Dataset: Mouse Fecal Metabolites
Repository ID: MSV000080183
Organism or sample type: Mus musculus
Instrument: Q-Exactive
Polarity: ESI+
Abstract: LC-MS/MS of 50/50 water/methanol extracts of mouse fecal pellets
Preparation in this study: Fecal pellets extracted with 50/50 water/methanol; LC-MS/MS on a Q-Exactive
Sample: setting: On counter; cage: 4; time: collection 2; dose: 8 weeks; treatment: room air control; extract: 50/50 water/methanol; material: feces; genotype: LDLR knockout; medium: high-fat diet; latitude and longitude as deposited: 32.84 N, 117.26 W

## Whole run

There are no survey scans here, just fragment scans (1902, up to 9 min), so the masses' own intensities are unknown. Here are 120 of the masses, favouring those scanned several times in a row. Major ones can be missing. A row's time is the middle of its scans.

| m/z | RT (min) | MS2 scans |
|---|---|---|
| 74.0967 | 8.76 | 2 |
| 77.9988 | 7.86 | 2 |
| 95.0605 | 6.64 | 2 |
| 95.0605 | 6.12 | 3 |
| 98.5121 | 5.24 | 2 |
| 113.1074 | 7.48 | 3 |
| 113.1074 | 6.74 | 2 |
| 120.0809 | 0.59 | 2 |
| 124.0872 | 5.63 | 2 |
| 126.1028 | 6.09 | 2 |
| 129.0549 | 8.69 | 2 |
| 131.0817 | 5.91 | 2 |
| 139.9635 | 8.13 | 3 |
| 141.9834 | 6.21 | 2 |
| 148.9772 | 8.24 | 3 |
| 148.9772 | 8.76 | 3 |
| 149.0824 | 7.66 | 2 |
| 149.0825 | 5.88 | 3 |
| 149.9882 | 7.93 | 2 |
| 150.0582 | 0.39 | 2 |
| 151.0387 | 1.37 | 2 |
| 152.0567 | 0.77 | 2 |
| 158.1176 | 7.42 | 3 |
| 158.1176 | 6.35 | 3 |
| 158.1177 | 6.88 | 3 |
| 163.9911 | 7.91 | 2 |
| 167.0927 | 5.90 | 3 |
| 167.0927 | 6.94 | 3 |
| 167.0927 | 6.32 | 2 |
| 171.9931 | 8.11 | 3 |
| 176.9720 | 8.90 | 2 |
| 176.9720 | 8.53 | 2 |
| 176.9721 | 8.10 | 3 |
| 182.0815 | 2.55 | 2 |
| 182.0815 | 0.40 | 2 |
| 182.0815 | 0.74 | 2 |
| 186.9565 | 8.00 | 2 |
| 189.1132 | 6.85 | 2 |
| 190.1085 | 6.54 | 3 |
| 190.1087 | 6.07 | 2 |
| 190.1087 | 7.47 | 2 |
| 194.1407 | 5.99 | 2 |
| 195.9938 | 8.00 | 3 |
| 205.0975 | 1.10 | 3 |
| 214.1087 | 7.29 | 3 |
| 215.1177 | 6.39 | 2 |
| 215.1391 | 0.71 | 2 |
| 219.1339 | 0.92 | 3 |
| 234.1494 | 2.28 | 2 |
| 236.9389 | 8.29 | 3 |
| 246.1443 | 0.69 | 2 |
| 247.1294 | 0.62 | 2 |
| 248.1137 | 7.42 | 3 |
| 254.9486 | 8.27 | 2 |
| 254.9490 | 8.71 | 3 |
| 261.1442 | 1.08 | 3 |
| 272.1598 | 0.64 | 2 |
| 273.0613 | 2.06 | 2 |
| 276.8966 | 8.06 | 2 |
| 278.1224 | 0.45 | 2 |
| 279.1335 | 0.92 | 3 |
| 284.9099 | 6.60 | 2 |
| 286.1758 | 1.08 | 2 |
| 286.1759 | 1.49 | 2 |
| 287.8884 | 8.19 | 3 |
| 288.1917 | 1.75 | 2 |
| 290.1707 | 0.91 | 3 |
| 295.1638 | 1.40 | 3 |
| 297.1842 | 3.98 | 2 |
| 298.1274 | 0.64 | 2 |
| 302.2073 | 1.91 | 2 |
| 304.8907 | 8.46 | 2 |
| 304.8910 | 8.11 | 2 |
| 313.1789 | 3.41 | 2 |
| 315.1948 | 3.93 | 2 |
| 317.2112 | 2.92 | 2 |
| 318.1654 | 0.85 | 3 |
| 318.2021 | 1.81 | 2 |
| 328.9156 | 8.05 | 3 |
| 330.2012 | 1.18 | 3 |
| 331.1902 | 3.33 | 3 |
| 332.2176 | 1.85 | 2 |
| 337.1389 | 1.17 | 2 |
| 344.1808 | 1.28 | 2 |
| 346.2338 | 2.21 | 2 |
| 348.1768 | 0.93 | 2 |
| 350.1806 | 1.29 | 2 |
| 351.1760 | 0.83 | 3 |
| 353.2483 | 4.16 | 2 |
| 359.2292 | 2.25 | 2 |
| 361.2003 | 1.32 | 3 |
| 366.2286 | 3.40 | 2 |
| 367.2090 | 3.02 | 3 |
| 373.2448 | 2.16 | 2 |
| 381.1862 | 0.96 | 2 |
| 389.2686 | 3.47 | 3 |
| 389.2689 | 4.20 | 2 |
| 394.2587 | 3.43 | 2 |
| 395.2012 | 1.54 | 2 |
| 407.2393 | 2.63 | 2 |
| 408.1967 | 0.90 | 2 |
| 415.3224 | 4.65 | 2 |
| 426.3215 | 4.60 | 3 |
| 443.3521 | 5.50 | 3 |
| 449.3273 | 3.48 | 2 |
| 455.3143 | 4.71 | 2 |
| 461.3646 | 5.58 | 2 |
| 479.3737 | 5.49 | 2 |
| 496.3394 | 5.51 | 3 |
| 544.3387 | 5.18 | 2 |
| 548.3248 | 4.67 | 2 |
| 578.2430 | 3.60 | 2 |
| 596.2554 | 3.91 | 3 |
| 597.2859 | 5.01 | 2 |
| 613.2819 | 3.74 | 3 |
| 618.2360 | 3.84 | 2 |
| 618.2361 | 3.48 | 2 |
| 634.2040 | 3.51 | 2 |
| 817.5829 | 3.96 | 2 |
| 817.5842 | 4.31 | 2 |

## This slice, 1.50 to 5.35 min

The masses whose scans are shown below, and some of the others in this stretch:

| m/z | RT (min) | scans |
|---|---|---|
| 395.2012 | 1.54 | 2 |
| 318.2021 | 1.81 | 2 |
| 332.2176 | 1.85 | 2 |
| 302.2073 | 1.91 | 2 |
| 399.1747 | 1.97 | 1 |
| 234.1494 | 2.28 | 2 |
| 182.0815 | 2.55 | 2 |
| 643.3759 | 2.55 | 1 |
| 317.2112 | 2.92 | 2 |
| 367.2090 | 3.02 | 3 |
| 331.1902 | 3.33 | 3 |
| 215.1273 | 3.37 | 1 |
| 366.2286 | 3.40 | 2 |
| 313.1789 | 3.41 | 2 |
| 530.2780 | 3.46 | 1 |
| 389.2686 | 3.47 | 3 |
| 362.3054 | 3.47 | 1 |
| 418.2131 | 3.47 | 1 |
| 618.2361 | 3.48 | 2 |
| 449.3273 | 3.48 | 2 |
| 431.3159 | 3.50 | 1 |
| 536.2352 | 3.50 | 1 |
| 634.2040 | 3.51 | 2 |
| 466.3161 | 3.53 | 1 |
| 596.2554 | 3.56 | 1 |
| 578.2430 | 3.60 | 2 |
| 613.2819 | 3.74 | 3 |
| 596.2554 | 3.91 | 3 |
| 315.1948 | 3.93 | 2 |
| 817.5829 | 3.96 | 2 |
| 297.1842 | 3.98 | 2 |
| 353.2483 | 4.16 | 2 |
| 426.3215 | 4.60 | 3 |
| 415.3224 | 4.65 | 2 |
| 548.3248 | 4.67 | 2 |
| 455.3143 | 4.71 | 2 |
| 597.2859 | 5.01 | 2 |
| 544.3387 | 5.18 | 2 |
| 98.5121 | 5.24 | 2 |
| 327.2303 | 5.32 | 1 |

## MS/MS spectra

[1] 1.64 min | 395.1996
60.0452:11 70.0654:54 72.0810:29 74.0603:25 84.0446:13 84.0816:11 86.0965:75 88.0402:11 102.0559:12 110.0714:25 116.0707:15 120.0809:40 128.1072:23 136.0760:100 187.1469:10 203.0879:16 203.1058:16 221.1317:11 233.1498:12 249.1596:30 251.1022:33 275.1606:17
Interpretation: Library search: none. Formula: undetermined. By mass alone: 120.0809 C8H10N+, 116.0707 C5H10NO2+, 102.0559 C4H8NO2+, 88.0402 C3H6NO2+, 86.0965 C5H12N+, 84.0816 C5H10N+, 84.0446 C4H6NO+, 74.0603 C3H8NO+, 72.0810 C4H10N+, 70.0654 C4H8N+, 60.0452 C2H6NO+. Commonly read as 120.0809 (phenylalanine immonium), 86.0965 (leucine or isoleucine immonium), 70.0654 (proline immonium), though other structures fit.

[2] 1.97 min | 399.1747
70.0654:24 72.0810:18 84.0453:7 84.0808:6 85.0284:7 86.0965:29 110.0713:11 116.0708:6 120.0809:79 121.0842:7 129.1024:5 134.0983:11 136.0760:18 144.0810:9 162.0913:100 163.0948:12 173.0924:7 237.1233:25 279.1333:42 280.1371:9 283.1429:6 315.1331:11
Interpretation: Likely formula C18H26N2O8 ([M+H]+, ion C18H27N2O8+). Estimated probability 0.89.
Peak formulas, by exact mass: 315.1331: C17H19N2O4+; 283.1429: C17H19N2O2+; 279.1333: C14H19N2O4+; 237.1233: C12H17N2O3+; 173.0924: C7H13N2O3+; 162.0913: C10H12NO+; 144.0810: C10H10N+; 136.0760: C8H10NO+; 129.1024: C6H13N2O+; 120.0809: C8H10N+; 116.0708: C5H10NO2+; 86.0965: C5H12N+; 85.0284: C4H5O2+; 84.0808: C5H10N+; 84.0453: C4H6NO+; 72.0810: C4H10N+; 70.0654: C4H8N+

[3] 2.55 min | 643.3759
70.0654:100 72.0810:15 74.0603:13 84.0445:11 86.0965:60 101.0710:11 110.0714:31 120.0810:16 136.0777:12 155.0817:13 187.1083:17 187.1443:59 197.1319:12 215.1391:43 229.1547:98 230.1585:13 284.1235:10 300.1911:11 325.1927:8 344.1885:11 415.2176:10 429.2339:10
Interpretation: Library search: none. Formula: undetermined. By mass alone: 120.0810 C8H10N+, 101.0710 C4H9N2O+, 86.0965 C5H12N+, 84.0445 C4H6NO+, 74.0603 C3H8NO+, 72.0810 C4H10N+, 70.0654 C4H8N+. Commonly read as 120.0810 (phenylalanine immonium), 86.0965 (leucine or isoleucine immonium), 70.0654 (proline immonium), though other structures fit.

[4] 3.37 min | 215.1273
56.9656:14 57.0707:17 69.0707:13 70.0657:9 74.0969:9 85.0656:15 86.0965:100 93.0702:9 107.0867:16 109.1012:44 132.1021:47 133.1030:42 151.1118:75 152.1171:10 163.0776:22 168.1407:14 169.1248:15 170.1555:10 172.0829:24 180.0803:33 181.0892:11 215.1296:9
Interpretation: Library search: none. Formula: undetermined. Mass differences fit CH2O2 + H2O to 151.1118. By mass alone: 109.1012 C8H13+, 107.0867 C8H11+, 93.0702 C7H9+, 86.0965 C5H12N+, 85.0656 C5H9O+, 74.0969 C4H12N+, 70.0657 C4H8N+, 69.0707 C5H9+, 57.0707 C4H9+. Commonly read as 86.0965 (leucine or isoleucine immonium), though other structures fit.

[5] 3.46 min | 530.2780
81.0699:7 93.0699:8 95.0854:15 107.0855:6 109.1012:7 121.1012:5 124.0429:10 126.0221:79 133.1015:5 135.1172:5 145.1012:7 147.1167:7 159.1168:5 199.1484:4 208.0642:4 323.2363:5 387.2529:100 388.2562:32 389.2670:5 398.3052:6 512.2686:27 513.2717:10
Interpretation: Ion formula probably C26H44NO8S+. Estimated probability 0.88.
Peak formulas, by exact mass: 512.2686: C26H42NO7S+; 389.2670: C24H37O4+; 387.2529: C24H35O4+; 323.2363: C23H31O+; 208.0642: C7H14NO4S+; 199.1484: C15H19+; 159.1168: C12H15+; 147.1167: C11H15+; 145.1012: C11H13+; 135.1172: C10H15+; 133.1015: C10H13+; 126.0221: C2H8NO3S+; 124.0429: C3H10NO2S+; 121.1012: C9H13+; 109.1012: C8H13+; 107.0855: C8H11+; 95.0854: C7H11+; 93.0699: C7H9+; 81.0699: C6H9+

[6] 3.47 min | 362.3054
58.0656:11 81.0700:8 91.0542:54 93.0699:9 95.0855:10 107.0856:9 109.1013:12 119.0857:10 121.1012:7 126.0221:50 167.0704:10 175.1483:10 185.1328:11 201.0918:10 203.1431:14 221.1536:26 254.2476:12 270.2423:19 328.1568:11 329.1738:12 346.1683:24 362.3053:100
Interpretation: Tentatively C[N+](C)(CCCCCCCCCCCCCC(=O)O)Cc1ccccc1 or a related isomer (C23H40NO2, [M]+). Estimated probability 0.50.
Peak formulas, by exact mass: 362.3053: C23H40NO2+ (precursor); 270.2423: C16H32NO2+; 254.2476: C16H32NO+; 221.1536: C14H21O2+; 203.1431: C14H19O+; 185.1328: C14H17+; 175.1483: C13H19+; 121.1012: C9H13+; 119.0857: C9H11+; 109.1013: C8H13+; 107.0856: C8H11+; 95.0855: C7H11+; 93.0699: C7H9+; 91.0542: C7H7+; 81.0700: C6H9+; 58.0656: C3H8N+
Possible structures for C23H40NO2 [M]+ (probability): C[N+](C)(CCCCCCCCCCCCCC(=O)O)Cc1ccccc1: 36%; something else: 64%

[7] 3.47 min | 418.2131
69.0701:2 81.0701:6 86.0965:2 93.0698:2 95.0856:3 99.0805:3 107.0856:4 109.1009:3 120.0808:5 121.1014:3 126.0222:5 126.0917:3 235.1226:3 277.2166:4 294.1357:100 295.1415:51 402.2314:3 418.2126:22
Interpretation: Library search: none. Formula: undetermined. By mass alone: 120.0808 C8H10N+, 81.0701 C6H9+.

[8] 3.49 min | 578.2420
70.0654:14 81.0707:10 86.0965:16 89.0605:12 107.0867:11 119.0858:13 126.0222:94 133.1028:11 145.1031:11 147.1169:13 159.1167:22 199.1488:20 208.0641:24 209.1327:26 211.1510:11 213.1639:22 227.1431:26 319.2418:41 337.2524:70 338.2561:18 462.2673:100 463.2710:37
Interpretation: Tentatively 3-Sulfocholyltaurine, CC(CCC(=O)NCCS(=O)(=O)O)C1CCC2C3C(O)CC4CC(OS(=O)(=O)O)CCC4(C)C3CC(O)C12C or a related isomer (C26H45NO10S2, [M+H-H2O]+). Estimated probability 0.52. Likely class: Steroids and steroid derivatives.
Peak formulas, by exact mass: 462.2673: C22H40NO9+; 337.2524: C24H33O+; 319.2418: C24H31+; 227.1431: C16H19O+; 213.1639: C16H21+; 211.1510: C13H23S+; 209.1327: C16H17+; 208.0641: C7H14NO4S+; 199.1488: C15H19+; 159.1167: C12H15+; 147.1169: C11H15+; 126.0222: C2H8NO3S+; 119.0858: C9H11+; 107.0867: C8H11+; 89.0605: C4H9O2+; 86.0965: C5H12N+; 81.0707: C6H9+; 70.0654: C4H8N+
Possible structures (probability): 3-Sulfocholyltaurine, CC(CCC(=O)NCCS(=O)(=O)O)C1CCC2C3C(O)CC4CC(OS(=O)(=O)O)CCC4(C)C3CC(O)C12C as [M+H-H2O]+: 20%; CC(CCC(=O)NCCS(=O)(=O)O)C1CCC2C3C(OS(=O)(=O)O)CC4CC(O)CCC4(C)C3CC(O)C12C as [M+H-H2O]+: 7%; CC(CCC(=O)NCCS(=O)(=O)O)C1CCC2C3C(O)C=C4CC(OS(=O)(=O)O)CCC4(C)C3CCC12C as [M+H]+: 6%; something else: 67%

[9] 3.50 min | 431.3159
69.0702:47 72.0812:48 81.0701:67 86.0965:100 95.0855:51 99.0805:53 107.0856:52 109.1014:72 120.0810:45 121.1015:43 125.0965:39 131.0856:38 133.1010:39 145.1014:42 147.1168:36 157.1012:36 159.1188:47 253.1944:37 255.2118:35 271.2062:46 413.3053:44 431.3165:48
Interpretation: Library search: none. Formula: undetermined. Mass differences fit H2O to 413.3053. By mass alone: 157.1012 C12H13+, 147.1168 C11H15+, 145.1014 C11H13+, 133.1010 C10H13+, 131.0856 C10H11+, 121.1015 C9H13+, 120.0810 C8H10N+, 109.1014 C8H13+, 107.0856 C8H11+, 95.0855 C7H11+, 86.0965 C5H12N+, 81.0701 C6H9+, 72.0812 C4H10N+, 69.0702 C5H9+. Commonly read as 120.0810 (phenylalanine immonium), 86.0965 (leucine or isoleucine immonium), though other structures fit.

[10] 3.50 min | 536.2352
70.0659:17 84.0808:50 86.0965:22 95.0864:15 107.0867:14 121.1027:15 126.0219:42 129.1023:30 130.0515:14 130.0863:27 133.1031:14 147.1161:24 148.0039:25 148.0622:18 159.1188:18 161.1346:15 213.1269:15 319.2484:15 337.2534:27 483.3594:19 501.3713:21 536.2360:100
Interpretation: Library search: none. Formula: undetermined. By mass alone: 107.0867 C8H11+, 95.0864 C7H11+, 86.0965 C5H12N+, 84.0808 C5H10N+, 70.0659 C4H8N+. Commonly read as 86.0965 (leucine or isoleucine immonium), 84.0808 (lysine or pipecolate immonium), 70.0659 (proline immonium), though other structures fit.

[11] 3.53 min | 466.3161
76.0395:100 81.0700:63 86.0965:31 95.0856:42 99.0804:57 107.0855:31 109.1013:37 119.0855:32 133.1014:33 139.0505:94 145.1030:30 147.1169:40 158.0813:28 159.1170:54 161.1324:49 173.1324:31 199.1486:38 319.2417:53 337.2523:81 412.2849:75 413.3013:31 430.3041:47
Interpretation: [M+H]+ of C26H43NO6; probably glycohyocholic acid, CC(CCC(=O)NCC(=O)O)C1CCC2C3C(O)C(O)C4CC(O)CCC4(C)C3CCC12C or a near isomer. Estimated probability 0.74. Likely class: Steroids and steroid derivatives.
Peak formulas, by exact mass: 412.2849: C26H38NO3+; 337.2523: C24H33O+; 319.2417: C24H31+; 199.1486: C15H19+; 173.1324: C13H17+; 161.1324: C12H17+; 159.1170: C12H15+; 158.0813: C7H12NO3+; 147.1169: C11H15+; 133.1014: C10H13+; 119.0855: C9H11+; 109.1013: C8H13+; 107.0855: C8H11+; 99.0804: C6H11O+; 95.0856: C7H11+; 86.0965: C5H12N+; 81.0700: C6H9+; 76.0395: C2H6NO2+

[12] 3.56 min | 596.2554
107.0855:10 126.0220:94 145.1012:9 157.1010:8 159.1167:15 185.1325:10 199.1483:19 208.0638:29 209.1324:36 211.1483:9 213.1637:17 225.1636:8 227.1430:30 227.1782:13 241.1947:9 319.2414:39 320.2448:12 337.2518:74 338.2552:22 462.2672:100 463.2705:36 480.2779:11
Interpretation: Elutes with scan 8, and together they fit one molecule, C26H45NO10S2, as [M+H-H2O]+ there and [M+H]+ here. Tentatively 3-Sulfocholyltaurine, CC(CCC(=O)NCCS(=O)(=O)O)C1CCC2C3C(O)CC4CC(OS(=O)(=O)O)CCC4(C)C3CC(O)C12C or a related isomer (C26H45NO10S2, [M+H]+). Estimated probability 0.52. Likely class: Steroids and steroid derivatives.
Peak formulas, by exact mass: 480.2779: C22H42NO10+; 462.2672: C22H40NO9+; 337.2518: C24H33O+; 319.2414: C24H31+; 241.1947: C18H25+; 227.1782: C17H23+; 227.1430: C16H19O+; 225.1636: C17H21+; 213.1637: C16H21+; 211.1483: C16H19+; 209.1324: C16H17+; 208.0638: C7H14NO4S+; 199.1483: C15H19+; 185.1325: C14H17+; 159.1167: C12H15+; 157.1010: C12H13+; 145.1012: C11H13+; 126.0220: C2H8NO3S+; 107.0855: C8H11+
Possible structures for C26H45NO10S2 [M+H]+ (probability): 3-Sulfocholyltaurine, CC(CCC(=O)NCCS(=O)(=O)O)C1CCC2C3C(O)CC4CC(OS(=O)(=O)O)CCC4(C)C3CC(O)C12C: 40%; CC(CCC(=O)NCCS(=O)(=O)O)C1CCC2C3C(OS(=O)(=O)O)CC4CC(O)CCC4(C)C3CC(O)C12C: 13%; CC(CCC(=O)NCCS(=O)(=O)O)C1CCC2C3C(OS(=O)(=O)O)C(O)C4CC(O)CCC4(C)C3CCC12C: 6%; something else: 41%

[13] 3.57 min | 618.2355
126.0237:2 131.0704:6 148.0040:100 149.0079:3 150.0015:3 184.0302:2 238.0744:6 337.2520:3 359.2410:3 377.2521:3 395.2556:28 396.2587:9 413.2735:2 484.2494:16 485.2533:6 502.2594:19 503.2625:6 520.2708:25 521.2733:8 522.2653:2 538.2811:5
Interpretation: Tentatively 3-Sulfocholyltaurine, CC(CCC(=O)NCCS(=O)(=O)O)C1CCC2C3C(O)CC4CC(OS(=O)(=O)O)CCC4(C)C3CC(O)C12C or a related isomer (C26H45NO10S2, [M+Na]+). Estimated probability 0.52. Likely class: Steroids and steroid derivatives.
Peak formulas, by exact mass: 538.2811: C26H45NNaO7S+; 520.2708: C26H43NNaO6S+; 238.0744: C8H16NO5S+; 131.0704: C6H11O3+
Possible structures for C26H45NO10S2 [M+Na]+ (probability): 3-Sulfocholyltaurine, CC(CCC(=O)NCCS(=O)(=O)O)C1CCC2C3C(O)CC4CC(OS(=O)(=O)O)CCC4(C)C3CC(O)C12C: 14%; CC(CCC(=O)NCCS(=O)(=O)O)C1CCC2C3C(OS(=O)(=O)O)CC4CC(O)CCC4(C)C3CC(O)C12C: 9%; CC(CCC(=O)NCCS(=O)(=O)O)C1CCC2C3C(OS(=O)(=O)O)C(O)C4CC(O)CCC4(C)C3CCC12C: 7%; something else: 70%

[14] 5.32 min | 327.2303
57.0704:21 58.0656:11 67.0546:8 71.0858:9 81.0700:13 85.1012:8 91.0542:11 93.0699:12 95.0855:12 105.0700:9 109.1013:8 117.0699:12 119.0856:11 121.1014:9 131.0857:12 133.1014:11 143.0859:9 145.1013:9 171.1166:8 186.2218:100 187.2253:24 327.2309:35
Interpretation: Ion formula probably C20H32NaO2+.

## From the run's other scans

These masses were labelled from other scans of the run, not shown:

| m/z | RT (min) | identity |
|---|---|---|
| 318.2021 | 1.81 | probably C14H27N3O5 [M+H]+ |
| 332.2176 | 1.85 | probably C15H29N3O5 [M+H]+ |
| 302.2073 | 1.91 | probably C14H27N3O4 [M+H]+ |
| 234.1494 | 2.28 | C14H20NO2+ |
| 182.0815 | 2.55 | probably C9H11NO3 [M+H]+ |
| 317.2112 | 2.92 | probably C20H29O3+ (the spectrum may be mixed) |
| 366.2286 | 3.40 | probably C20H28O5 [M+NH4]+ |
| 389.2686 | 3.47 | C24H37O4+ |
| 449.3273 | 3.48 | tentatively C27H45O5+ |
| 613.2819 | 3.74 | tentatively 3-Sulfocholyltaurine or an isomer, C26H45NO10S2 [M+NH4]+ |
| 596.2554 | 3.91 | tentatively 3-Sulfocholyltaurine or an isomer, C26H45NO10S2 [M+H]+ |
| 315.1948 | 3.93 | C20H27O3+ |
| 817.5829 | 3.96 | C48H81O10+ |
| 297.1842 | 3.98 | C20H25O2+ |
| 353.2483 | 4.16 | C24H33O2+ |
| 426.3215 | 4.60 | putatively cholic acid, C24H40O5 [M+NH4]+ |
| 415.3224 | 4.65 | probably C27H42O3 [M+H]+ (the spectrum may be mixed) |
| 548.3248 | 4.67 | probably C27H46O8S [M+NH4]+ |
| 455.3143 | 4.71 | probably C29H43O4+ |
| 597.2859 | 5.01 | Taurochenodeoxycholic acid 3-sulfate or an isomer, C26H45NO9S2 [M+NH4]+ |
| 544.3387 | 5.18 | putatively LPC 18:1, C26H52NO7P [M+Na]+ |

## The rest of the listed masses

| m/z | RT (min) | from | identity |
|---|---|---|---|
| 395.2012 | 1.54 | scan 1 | unassigned |
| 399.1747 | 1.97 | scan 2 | probably C18H26N2O8 [M+H]+ |
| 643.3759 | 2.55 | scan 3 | unassigned |
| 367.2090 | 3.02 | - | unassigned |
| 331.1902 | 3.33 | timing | probably [M+H-H2O]+ of the molecule that gives 366.2286 (C20H28O5) |
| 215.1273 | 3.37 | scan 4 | unassigned |
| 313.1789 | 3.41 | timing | probably [M+H-2H2O]+ of the molecule that gives 366.2286 (C20H28O5) |
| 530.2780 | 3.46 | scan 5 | tentatively C26H44NO8S+ |
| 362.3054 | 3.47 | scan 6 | tentatively C[N+](C)(CCCCCCCCCCCCCC(=O)O)Cc1ccccc1 or an isomer, C23H40NO2 [M]+ |
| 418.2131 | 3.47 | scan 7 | unassigned |
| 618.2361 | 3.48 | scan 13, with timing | probably [M+Na]+ of the molecule that gives 596.2554 (tentatively 3-Sulfocholyltaurine or an isomer) |
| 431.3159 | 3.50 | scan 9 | unassigned |
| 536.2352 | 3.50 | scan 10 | unassigned |
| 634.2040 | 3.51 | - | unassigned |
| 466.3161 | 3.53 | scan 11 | likely glycohyocholic acid or an isomer, C26H43NO6 [M+H]+ |
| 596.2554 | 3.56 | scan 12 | tentatively 3-Sulfocholyltaurine or an isomer, C26H45NO10S2 [M+H]+ |
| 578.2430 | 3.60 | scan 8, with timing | probably [M+H-H2O]+ of the molecule that gives 596.2554 (tentatively 3-Sulfocholyltaurine or an isomer) |
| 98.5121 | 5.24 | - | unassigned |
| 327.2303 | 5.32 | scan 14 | tentatively C20H32NaO2+ |

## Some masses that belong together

- At 3.40 min, 3 masses probably come from one molecule, C20H28O5: 366.2286 [M+NH4]+, 331.1902 [M+H-H2O]+ and 313.1789 [M+H-2H2O]+.
- At 3.56 min, 3 masses probably come from one molecule, tentatively 3-Sulfocholyltaurine or an isomer (C26H45NO10S2): 596.2554 [M+H]+, 618.2361 [M+Na]+ and 578.2430 [M+H-H2O]+.